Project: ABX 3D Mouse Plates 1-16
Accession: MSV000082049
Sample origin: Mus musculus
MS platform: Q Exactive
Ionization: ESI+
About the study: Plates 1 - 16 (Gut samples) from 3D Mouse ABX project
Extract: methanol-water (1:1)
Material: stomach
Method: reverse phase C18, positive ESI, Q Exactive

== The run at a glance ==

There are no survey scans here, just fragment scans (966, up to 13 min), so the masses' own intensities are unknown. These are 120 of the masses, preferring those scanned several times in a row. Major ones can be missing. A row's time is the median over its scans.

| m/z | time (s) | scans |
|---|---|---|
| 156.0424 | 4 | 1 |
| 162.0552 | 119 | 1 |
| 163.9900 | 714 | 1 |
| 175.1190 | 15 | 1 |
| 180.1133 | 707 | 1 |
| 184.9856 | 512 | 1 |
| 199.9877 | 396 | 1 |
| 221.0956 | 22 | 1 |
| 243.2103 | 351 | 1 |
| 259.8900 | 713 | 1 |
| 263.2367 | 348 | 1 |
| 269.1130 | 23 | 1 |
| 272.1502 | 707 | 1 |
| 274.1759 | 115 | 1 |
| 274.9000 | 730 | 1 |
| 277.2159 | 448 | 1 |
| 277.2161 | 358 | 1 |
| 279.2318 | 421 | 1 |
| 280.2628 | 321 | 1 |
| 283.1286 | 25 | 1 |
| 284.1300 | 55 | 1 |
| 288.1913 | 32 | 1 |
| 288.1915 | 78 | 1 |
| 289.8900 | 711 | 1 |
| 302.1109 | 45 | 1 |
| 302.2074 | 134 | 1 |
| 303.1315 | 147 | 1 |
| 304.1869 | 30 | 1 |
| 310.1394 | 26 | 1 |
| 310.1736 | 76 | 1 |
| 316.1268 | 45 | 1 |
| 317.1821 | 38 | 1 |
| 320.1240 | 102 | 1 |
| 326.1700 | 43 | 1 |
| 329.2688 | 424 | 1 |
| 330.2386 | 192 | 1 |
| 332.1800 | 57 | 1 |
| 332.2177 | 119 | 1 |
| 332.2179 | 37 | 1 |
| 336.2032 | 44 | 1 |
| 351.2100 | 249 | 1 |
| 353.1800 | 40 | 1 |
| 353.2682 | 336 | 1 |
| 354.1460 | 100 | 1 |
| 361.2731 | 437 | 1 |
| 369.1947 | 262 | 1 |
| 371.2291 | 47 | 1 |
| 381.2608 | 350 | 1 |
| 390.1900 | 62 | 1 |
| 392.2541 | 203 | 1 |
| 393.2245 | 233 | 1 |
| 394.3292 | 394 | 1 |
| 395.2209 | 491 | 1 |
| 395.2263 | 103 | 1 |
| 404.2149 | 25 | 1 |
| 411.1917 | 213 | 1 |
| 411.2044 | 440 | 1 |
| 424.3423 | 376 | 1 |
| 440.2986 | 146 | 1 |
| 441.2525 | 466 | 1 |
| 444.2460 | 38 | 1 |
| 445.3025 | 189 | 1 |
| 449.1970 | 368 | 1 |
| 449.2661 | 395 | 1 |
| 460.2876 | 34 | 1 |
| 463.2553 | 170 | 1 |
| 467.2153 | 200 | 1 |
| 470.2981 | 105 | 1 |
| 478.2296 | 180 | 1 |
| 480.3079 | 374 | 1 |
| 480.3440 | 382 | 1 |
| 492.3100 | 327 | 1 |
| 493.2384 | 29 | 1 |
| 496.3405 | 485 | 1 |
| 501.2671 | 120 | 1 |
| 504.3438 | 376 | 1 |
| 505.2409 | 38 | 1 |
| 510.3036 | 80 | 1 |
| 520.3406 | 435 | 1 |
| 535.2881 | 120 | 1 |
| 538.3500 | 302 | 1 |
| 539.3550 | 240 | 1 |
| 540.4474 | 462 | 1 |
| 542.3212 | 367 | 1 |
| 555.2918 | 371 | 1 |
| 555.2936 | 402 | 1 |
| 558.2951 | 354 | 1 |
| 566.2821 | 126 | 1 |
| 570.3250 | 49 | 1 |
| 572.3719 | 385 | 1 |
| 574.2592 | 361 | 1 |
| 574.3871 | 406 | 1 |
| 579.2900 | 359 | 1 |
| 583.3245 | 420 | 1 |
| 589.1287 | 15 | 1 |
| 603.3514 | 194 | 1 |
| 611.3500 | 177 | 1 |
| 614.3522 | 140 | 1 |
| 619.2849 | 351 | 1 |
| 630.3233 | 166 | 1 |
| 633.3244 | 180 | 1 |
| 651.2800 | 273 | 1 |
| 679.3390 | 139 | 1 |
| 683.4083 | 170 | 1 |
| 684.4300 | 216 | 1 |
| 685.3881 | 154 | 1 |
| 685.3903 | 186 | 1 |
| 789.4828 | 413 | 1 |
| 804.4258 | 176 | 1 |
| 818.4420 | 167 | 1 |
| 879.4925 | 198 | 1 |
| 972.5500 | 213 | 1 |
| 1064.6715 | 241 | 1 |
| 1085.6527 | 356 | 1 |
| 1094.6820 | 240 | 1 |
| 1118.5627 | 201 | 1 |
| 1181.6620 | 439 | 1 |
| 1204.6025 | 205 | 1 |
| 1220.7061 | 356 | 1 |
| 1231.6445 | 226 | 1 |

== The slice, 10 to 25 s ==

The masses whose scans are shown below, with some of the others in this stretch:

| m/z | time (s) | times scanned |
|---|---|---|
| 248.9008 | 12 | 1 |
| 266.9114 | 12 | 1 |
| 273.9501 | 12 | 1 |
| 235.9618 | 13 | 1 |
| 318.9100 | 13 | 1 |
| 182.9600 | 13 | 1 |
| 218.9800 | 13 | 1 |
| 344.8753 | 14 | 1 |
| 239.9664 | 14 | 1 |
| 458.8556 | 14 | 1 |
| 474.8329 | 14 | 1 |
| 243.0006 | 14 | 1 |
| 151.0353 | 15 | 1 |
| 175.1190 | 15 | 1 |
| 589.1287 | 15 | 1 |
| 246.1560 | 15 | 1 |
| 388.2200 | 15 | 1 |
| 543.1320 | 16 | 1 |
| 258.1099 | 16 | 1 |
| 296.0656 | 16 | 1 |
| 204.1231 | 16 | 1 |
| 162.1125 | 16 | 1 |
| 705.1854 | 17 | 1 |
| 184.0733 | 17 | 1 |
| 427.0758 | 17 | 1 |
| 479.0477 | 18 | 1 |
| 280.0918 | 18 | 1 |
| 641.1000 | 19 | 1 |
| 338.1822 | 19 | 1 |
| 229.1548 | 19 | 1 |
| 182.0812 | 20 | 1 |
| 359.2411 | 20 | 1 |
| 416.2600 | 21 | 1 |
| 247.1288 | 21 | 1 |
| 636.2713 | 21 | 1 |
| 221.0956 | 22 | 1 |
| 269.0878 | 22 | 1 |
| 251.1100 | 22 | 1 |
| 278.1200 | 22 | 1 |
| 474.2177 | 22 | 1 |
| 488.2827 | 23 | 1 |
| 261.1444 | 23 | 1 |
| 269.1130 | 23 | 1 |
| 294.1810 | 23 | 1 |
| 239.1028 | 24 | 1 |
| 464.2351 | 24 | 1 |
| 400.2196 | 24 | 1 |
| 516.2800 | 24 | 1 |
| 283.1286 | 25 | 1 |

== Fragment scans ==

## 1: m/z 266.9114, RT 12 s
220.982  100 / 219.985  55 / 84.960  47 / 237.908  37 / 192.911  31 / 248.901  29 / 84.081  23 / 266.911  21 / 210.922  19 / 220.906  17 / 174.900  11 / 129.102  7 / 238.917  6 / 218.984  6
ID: Reads as inorganic or metal-containing ion.

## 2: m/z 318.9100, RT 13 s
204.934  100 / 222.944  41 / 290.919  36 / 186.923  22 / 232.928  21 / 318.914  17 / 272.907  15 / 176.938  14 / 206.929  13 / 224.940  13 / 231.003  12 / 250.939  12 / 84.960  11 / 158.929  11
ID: Reads as inorganic or metal-containing ion.

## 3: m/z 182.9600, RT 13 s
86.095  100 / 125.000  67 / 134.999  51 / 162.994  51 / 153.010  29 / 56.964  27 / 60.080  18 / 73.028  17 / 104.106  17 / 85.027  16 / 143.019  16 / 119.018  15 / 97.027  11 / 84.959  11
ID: Formula: undetermined. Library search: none.

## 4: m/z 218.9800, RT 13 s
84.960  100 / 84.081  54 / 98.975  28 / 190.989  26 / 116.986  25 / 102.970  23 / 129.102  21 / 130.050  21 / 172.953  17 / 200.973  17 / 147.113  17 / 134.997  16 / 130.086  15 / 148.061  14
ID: Reads as inorganic or metal-containing ion.

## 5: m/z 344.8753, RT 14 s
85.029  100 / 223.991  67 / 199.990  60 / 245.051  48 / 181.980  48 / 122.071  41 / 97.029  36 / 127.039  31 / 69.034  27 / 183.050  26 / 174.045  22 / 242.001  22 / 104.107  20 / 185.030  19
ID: Reads as inorganic or metal-containing ion. A better scan would help confirm this.

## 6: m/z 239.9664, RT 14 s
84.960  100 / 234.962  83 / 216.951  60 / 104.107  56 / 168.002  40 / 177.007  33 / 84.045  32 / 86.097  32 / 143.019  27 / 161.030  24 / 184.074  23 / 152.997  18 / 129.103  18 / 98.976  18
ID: Formula: undetermined. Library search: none.

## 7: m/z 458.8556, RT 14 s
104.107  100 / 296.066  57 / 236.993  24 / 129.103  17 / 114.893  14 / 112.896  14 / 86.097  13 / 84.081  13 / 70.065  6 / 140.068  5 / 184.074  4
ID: Fragments with one fitting formula: 129.103 C6H13N2O+, 104.107 C5H14NO+, 86.097 C5H12N+, 84.081 C5H10N+, 70.065 C4H8N+. Commonly read as 104.107 (choline), though other structures fit. Formula: undetermined. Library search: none.

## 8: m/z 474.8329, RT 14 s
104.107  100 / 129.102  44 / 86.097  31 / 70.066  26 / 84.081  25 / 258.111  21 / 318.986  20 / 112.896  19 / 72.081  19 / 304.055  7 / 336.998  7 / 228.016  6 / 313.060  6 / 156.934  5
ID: Reads as inorganic or metal-containing ion. A better scan would help confirm this.

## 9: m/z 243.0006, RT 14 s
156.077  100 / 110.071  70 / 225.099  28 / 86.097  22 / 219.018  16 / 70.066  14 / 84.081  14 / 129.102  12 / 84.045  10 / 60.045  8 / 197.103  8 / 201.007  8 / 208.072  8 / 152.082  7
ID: Fragments with one fitting formula: 60.045 C2H6NO+. Formula: undetermined. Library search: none.

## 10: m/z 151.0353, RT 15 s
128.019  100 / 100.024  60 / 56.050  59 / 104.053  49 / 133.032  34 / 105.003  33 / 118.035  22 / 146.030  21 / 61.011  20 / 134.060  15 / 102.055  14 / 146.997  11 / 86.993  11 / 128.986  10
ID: Probably not a sample metabolite as such: magnesium adduct ion, MgC5H7N2O2+. A better scan would help confirm this.

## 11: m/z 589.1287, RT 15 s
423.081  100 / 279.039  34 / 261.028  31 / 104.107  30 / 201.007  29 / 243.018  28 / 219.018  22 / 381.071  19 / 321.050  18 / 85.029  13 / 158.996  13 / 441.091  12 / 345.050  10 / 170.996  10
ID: Fragments with one fitting formula: 104.107 C5H14NO+, 85.029 C4H5O2+. Commonly read as 104.107 (choline), though other structures fit. Formula: undetermined. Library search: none.

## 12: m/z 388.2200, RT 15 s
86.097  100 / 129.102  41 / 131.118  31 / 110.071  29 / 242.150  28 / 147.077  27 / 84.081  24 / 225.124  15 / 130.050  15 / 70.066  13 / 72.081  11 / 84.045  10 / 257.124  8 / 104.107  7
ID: [M+H]+ of C16H29N5O6; a weak lead is Leu-Gln-Gln, CC(C)CC(N)C(=O)NC(CCC(N)=O)C(=O)NC(CCC(N)=O)C(=O)O or something close to it.
Chance of each structure for C16H29N5O6 [M+H]+: 18% Leu-Gln-Gln, CC(C)CC(N)C(=O)NC(CCC(N)=O)C(=O)NC(CCC(N)=O)C(=O)O | 82% none of these
Annotated peaks: 70.066 C4H8N+ | 72.081 C4H10N+ | 84.045 C4H6NO+ | 84.081 C5H10N+ | 86.097 C5H12N+ | 104.107 C5H14NO+ | 110.071 C5H8N3+ | 129.102 C6H13N2O+ | 130.050 C5H8NO3+ | 131.118 C6H15N2O+ | 147.077 C5H11N2O3+ | 225.124 C11H17N2O3+ | 242.150 C11H20N3O3+ | 257.124 C10H17N4O4+

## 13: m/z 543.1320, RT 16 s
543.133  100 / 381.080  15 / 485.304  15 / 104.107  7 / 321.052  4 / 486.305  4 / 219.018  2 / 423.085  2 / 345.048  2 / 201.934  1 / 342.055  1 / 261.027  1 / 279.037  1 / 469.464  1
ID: Composition C21H28NaO15+; not identified further. A better scan would help confirm this.

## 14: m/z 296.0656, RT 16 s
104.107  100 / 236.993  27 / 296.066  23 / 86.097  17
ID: Likely Glycero-3-phosphocholine, C[N+](C)(C)CCOP(=O)([O-])OCC(O)CO (C8H20NO6P, [M+K]+). Likely class: Glycerophospholipids.
Chance of each structure for C8H20NO6P [M+K]+: 87% Glycero-3-phosphocholine, C[N+](C)(C)CCOP(=O)([O-])OCC(O)CO | 13% none of these
Annotated peaks: 86.097 C5H12N+ | 104.107 C5H14NO+ choline | 236.993 C5H11KO6P+ from *CCOP(=O)([O-])OCC(O)CO | 296.066 C8H20KNO6P+ precursor

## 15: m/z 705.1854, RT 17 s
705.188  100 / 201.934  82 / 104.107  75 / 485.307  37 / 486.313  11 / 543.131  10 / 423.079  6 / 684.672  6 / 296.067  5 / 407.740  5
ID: Composition C27H38NaO20+; not identified further. A better scan would help confirm this. Some main peaks are unassigned, so the spectrum may be mixed.

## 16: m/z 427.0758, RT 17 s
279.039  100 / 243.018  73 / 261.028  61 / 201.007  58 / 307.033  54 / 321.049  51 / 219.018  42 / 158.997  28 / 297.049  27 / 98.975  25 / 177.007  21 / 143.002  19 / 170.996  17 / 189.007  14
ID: Reads as metal adduct ion.

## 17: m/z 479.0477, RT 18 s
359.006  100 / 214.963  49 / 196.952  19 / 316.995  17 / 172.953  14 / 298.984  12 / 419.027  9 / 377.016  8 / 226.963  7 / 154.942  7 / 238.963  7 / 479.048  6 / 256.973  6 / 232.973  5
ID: Reads as inorganic or metal-containing ion. A better scan would help confirm this.

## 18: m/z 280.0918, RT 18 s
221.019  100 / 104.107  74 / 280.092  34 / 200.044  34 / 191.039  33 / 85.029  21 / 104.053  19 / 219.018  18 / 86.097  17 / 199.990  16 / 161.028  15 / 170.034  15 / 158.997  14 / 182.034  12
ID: Comes out with scan 14, and the two masses fit one molecule, C8H20NO6P, as [M+K]+ there and [M+Na]+ here. Likely Glycero-3-phosphocholine, C[N+](C)(C)CCOP(=O)([O-])OCC(O)CO (C8H20NO6P, [M+Na]+).
Chance of each structure for C8H20NO6P [M+Na]+: 75% Glycero-3-phosphocholine, C[N+](C)(C)CCOP(=O)([O-])OCC(O)CO | 6% beta-glycerylphosphocholine, C[N+](C)(C)CCOP(=O)([O-])OC(CO)CO | 19% none of these
Annotated peaks: 85.029 C4H5O2+ | 86.097 C5H12N+ | 104.107 C5H14NO+ choline | 221.019 C5H11NaO6P+ from *CCOP(=O)([O-])OCC(O)CO | 280.092 C8H20NNaO6P+ precursor

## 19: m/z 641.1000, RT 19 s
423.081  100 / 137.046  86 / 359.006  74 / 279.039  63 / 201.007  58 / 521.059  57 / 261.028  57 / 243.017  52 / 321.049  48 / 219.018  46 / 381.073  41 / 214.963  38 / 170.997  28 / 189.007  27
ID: Fragments with one fitting formula: 137.046 C5H5N4O+. Formula: undetermined. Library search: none.

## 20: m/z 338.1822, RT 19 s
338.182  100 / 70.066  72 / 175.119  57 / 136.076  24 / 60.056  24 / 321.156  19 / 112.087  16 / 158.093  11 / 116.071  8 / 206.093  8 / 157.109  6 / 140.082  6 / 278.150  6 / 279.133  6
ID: [M+H]+ of C15H23N5O4; a weak lead is Arginyltyrosine, N=C(N)NCCCC(N)C(=O)NC(Cc1ccc(O)cc1)C(=O)O or something close to it.
Chance of each structure for C15H23N5O4 [M+H]+: 25% Arginyltyrosine, N=C(N)NCCCC(N)C(=O)NC(Cc1ccc(O)cc1)C(=O)O | 10% Kyotorphin, N=C(N)NCCCC(NC(=O)C(N)Cc1ccc(O)cc1)C(=O)O | 65% none of these
Annotated peaks: 70.066 C4H8N+ | 112.087 C5H10N3+ | 116.071 C5H10NO2+ | 136.076 C8H10NO+ | 140.082 C6H10N3O+ | 157.109 C6H13N4O+ | 158.093 C6H12N3O2+ | 175.119 C6H15N4O2+ | 206.093 C10H12N3O2+ | 278.150 C14H20N3O3+ (CH4N2O lost) | 321.156 C15H21N4O4+ (NH3 lost) | 338.182 C15H24N5O4+ precursor

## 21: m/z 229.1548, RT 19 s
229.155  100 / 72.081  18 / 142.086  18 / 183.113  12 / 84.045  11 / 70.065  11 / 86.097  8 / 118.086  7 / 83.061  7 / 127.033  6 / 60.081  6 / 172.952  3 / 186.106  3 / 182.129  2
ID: Likely Tmap, CC(C(=O)N1CCCC1C(=O)[O-])[N+](C)(C)C (C11H21N2O3, [M]+). Likely class: Carboxylic acids and derivatives.
Chance of each structure for C11H20N2O3 [M]+: 72% Tmap, CC(C(=O)N1CCCC1C(=O)[O-])[N+](C)(C)C | 28% none of these
Annotated peaks: 60.081 C3H10N+ protonated trimethylamine | 70.065 C4H8N+ pyrrolinium (proline/pyrrolidine immonium) | 72.081 C4H10N+ | 83.061 C4H7N2+ | 84.045 C4H6NO+ | 86.097 C5H12N+ | 118.086 C5H12NO2+ | 142.086 C7H12NO2+ (C4H9NO lost) | 183.113 C9H15N2O2+ (C2H6O lost) | 229.155 C11H21N2O3+ precursor

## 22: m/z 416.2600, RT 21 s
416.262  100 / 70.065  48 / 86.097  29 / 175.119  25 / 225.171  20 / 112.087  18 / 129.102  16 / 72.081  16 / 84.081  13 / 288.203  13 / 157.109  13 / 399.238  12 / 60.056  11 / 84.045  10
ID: C17H34N7O5+; most likely C17H33N7O5 as [M+H]+. No structure assigned. Likely class: Polypeptides.
Chance of each structure for C17H33N7O5 [M+H]+: 18% Arg-Ile-Gln, CCC(C)C(NC(=O)C(N)CCCN=C(N)N)C(=O)NC(CCC(N)=O)C(=O)O | 9% Arg-Leu-Gln, CC(C)CC(NC(=O)C(N)CCCN=C(N)N)C(=O)NC(CCC(N)=O)C(=O)O | 73% none of these
Annotated peaks: 70.065 C4H8N+ | 72.081 C4H10N+ | 84.045 C4H6NO+ | 84.081 C5H10N+ | 86.097 C5H12N+ | 112.087 C5H10N3+ | 129.102 C6H13N2O+ | 157.109 C6H13N4O+ | 175.119 C6H15N4O2+ | 225.171 C11H21N4O+ | 288.203 C12H26N5O3+ | 416.262 C17H34N7O5+ precursor

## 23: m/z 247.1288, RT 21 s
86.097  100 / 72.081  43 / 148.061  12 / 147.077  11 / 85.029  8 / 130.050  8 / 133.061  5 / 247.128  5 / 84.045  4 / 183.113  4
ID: [M+H]+ of C10H18N2O5; probably Val-Glu, CC(C)C(N)C(=O)NC(CCC(=O)O)C(=O)O or a near isomer.
Annotated peaks: 72.081 C4H10N+ | 84.045 C4H6NO+ | 85.029 C4H5O2+ | 86.097 C5H12N+ | 130.050 C5H8NO3+ | 133.061 C4H9N2O3+ | 147.077 C5H11N2O3+ | 148.061 C5H10NO4+ (C5H9NO lost) | 183.113 C9H15N2O2+ (CH2O2 + H2O lost) | 247.128 C10H19N2O5+ precursor

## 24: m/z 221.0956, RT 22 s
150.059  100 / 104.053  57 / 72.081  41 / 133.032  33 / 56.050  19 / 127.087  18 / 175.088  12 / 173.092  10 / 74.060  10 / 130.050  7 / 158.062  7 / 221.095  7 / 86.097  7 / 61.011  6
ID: [M+H]+ of C8H16N2O3S; a weak lead is Alanyl-methionine, CSCCC(NC(=O)C(C)N)C(=O)O or something close to it.
Annotated peaks: 56.050 C3H6N+ | 61.011 C2H5S+ | 72.081 C4H10N+ | 74.060 C3H8NO+ | 86.097 C5H12N+ | 104.053 C4H10NS+ | 127.087 C6H11N2O+ (C2H6O2S lost) | 130.050 C5H8NO3+ (C3H9NS lost) | 133.032 C5H9O2S+ (C3H8N2O lost) | 150.059 C5H12NO2S+ (C3H5NO lost) | 173.092 C7H13N2O3+ (CH4S lost) | 221.095 C8H17N2O3S+ precursor

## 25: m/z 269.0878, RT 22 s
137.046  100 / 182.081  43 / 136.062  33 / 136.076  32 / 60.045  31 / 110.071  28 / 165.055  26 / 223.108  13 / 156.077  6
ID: [M+H]+ of C10H12N4O5; best candidate, uncertain: Inosine, O=c1nc[nH]c2c1ncn2C1OC(CO)C(O)C1O. A better scan would help confirm this.
Chance of each structure for C10H12N4O5 [M+H]+: 65% Inosine, O=c1nc[nH]c2c1ncn2C1OC(CO)C(O)C1O | 3% Allopurinol riboside, OCC1OC(n2ncc3c(O)ncnc32)C(O)C1O | 32% none of these
Annotated peaks: 60.045 C2H6NO+ | 110.071 C5H8N3+ | 136.076 C8H10NO+ | 137.046 C5H5N4O+ | 156.077 C6H10N3O2+ | 182.081 C9H12NO3+ (CHN3O2 lost)

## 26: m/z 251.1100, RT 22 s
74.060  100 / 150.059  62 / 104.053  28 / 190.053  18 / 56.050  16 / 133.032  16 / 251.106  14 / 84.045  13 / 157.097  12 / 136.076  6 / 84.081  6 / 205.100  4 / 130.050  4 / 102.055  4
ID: Fragments with one fitting formula: 157.097 C7H13N2O2+, 84.081 C5H10N+, 84.045 C4H6NO+, 74.060 C3H8NO+. Formula: undetermined. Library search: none.

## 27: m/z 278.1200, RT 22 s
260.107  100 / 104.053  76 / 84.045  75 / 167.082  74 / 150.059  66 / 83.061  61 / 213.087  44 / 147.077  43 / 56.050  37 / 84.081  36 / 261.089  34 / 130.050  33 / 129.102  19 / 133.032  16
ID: Fragments with one fitting formula: 84.081 C5H10N+, 84.045 C4H6NO+, 56.050 C3H6N+. Commonly read as 84.081 (lysine or pipecolate immonium), 84.045 (glutamate or glutamine fragment), though other structures fit. Formula: undetermined. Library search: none.

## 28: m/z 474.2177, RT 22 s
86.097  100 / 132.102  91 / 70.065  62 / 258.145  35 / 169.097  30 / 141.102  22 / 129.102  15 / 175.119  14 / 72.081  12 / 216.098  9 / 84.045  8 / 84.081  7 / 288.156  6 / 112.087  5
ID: Fragments with one fitting formula: 169.097 C8H13N2O2+, 141.102 C7H13N2O+, 132.102 C6H14NO2+, 129.102 C6H13N2O+, 112.087 C5H10N3+, 86.097 C5H12N+, 84.081 C5H10N+, 84.045 C4H6NO+, 72.081 C4H10N+, 70.065 C4H8N+. Commonly read as 86.097 (leucine or isoleucine immonium), 70.065 (proline immonium), though other structures fit. Formula: undetermined. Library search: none.

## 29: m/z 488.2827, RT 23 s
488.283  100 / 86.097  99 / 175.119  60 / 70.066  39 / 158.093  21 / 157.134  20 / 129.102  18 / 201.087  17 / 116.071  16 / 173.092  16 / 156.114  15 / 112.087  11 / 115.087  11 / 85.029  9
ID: C20H38N7O7+; most likely C20H37N7O7 as [M+H]+. No structure assigned. A better scan would help confirm this.
Annotated peaks: 70.066 C4H8N+ | 85.029 C4H5O2+ | 86.097 C5H12N+ | 112.087 C5H10N3+ | 115.087 C5H11N2O+ | 116.071 C5H10NO2+ | 129.102 C6H13N2O+ | 156.114 C7H14N3O+ | 157.134 C8H17N2O+ | 158.093 C6H12N3O2+ | 173.092 C7H13N2O3+ | 175.119 C6H15N4O2+ | 201.087 C8H13N2O4+ | 488.283 C20H38N7O7+ precursor

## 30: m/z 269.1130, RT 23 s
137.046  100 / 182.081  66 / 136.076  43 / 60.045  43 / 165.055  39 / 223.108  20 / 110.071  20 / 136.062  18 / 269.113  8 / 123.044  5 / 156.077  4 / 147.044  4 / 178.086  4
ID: [M+H]+ of C12H16N2O5; a weak lead is Ser-Tyr, NC(CO)C(=O)NC(Cc1ccc(O)cc1)C(=O)O or something close to it.
Annotated peaks: 60.045 C2H6NO+ | 123.044 C7H7O2+ | 136.076 C8H10NO+ | 147.044 C9H7O2+ | 165.055 C9H9O3+ | 178.086 C10H12NO2+ (C2H5NO3 lost) | 182.081 C9H12NO3+ (C3H5NO2 lost) | 223.108 C11H15N2O3+ (CH2O2 lost) | 269.113 C12H17N2O5+ precursor

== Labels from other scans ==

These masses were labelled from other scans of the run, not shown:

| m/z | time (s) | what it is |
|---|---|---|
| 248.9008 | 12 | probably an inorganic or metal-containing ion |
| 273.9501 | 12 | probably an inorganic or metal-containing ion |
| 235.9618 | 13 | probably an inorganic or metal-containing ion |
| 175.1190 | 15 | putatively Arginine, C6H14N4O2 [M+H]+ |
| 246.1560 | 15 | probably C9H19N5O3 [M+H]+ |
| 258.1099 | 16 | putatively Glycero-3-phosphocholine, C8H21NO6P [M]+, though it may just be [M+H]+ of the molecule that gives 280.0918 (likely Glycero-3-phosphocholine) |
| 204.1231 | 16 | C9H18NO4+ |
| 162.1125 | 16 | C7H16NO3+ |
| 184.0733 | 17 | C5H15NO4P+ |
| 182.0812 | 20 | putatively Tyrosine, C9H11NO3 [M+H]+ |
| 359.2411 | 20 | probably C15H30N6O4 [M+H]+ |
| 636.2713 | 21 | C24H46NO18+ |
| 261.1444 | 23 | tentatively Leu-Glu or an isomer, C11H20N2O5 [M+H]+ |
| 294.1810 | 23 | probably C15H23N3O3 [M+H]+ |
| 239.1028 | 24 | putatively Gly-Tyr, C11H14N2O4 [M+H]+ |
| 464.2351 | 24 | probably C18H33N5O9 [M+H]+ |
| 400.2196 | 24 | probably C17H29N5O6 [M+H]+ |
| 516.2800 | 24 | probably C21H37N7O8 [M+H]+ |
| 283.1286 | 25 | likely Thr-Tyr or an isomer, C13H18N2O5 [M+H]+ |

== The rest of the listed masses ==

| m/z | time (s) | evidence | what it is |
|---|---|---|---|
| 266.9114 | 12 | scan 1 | probably an inorganic or metal-containing ion |
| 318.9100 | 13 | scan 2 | probably an inorganic or metal-containing ion |
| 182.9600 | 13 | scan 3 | no label |
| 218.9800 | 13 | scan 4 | probably an inorganic or metal-containing ion |
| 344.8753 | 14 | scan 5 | probably an inorganic or metal-containing ion |
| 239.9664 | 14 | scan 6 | no label |
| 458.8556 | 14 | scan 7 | no label |
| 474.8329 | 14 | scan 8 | probably an inorganic or metal-containing ion |
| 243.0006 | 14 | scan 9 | no label |
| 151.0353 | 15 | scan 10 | probably a magnesium adduct ion |
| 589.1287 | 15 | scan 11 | no label |
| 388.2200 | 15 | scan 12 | tentatively Leu-Gln-Gln or an isomer, C16H29N5O6 [M+H]+ |
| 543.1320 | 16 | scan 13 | probably C21H28NaO15+ |
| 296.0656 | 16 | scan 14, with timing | probably [M+K]+ of the molecule that gives 280.0918 (likely Glycero-3-phosphocholine) |
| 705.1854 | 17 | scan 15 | probably C27H38NaO20+ (the spectrum may be mixed) |
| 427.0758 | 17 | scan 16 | probably a metal adduct ion |
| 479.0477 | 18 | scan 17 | probably an inorganic or metal-containing ion |
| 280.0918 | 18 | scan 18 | likely Glycero-3-phosphocholine, C8H20NO6P [M+Na]+ |
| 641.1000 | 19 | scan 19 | no label |
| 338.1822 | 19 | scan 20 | tentatively Arginyltyrosine or an isomer, C15H23N5O4 [M+H]+ |
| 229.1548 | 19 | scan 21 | likely Tmap, C11H21N2O3 [M]+ |
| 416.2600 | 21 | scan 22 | probably C17H33N7O5 [M+H]+ |
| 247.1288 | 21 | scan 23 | likely Val-Glu or an isomer, C10H18N2O5 [M+H]+ |
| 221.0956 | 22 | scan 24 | tentatively Alanyl-methionine or an isomer, C8H16N2O3S [M+H]+ |
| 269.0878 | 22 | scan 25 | tentatively Inosine, C10H12N4O5 [M+H]+ |
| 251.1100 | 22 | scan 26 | no label |
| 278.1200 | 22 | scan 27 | no label |
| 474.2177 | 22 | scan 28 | no label |
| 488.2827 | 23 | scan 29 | probably C20H37N7O7 [M+H]+ |
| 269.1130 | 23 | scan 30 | tentatively Ser-Tyr or an isomer, C12H16N2O5 [M+H]+ |

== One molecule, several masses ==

- At 18 s, 2 masses probably come from one molecule, likely Glycero-3-phosphocholine (C8H20NO6P): 280.0918 [M+Na]+ and 296.0656 [M+K]+.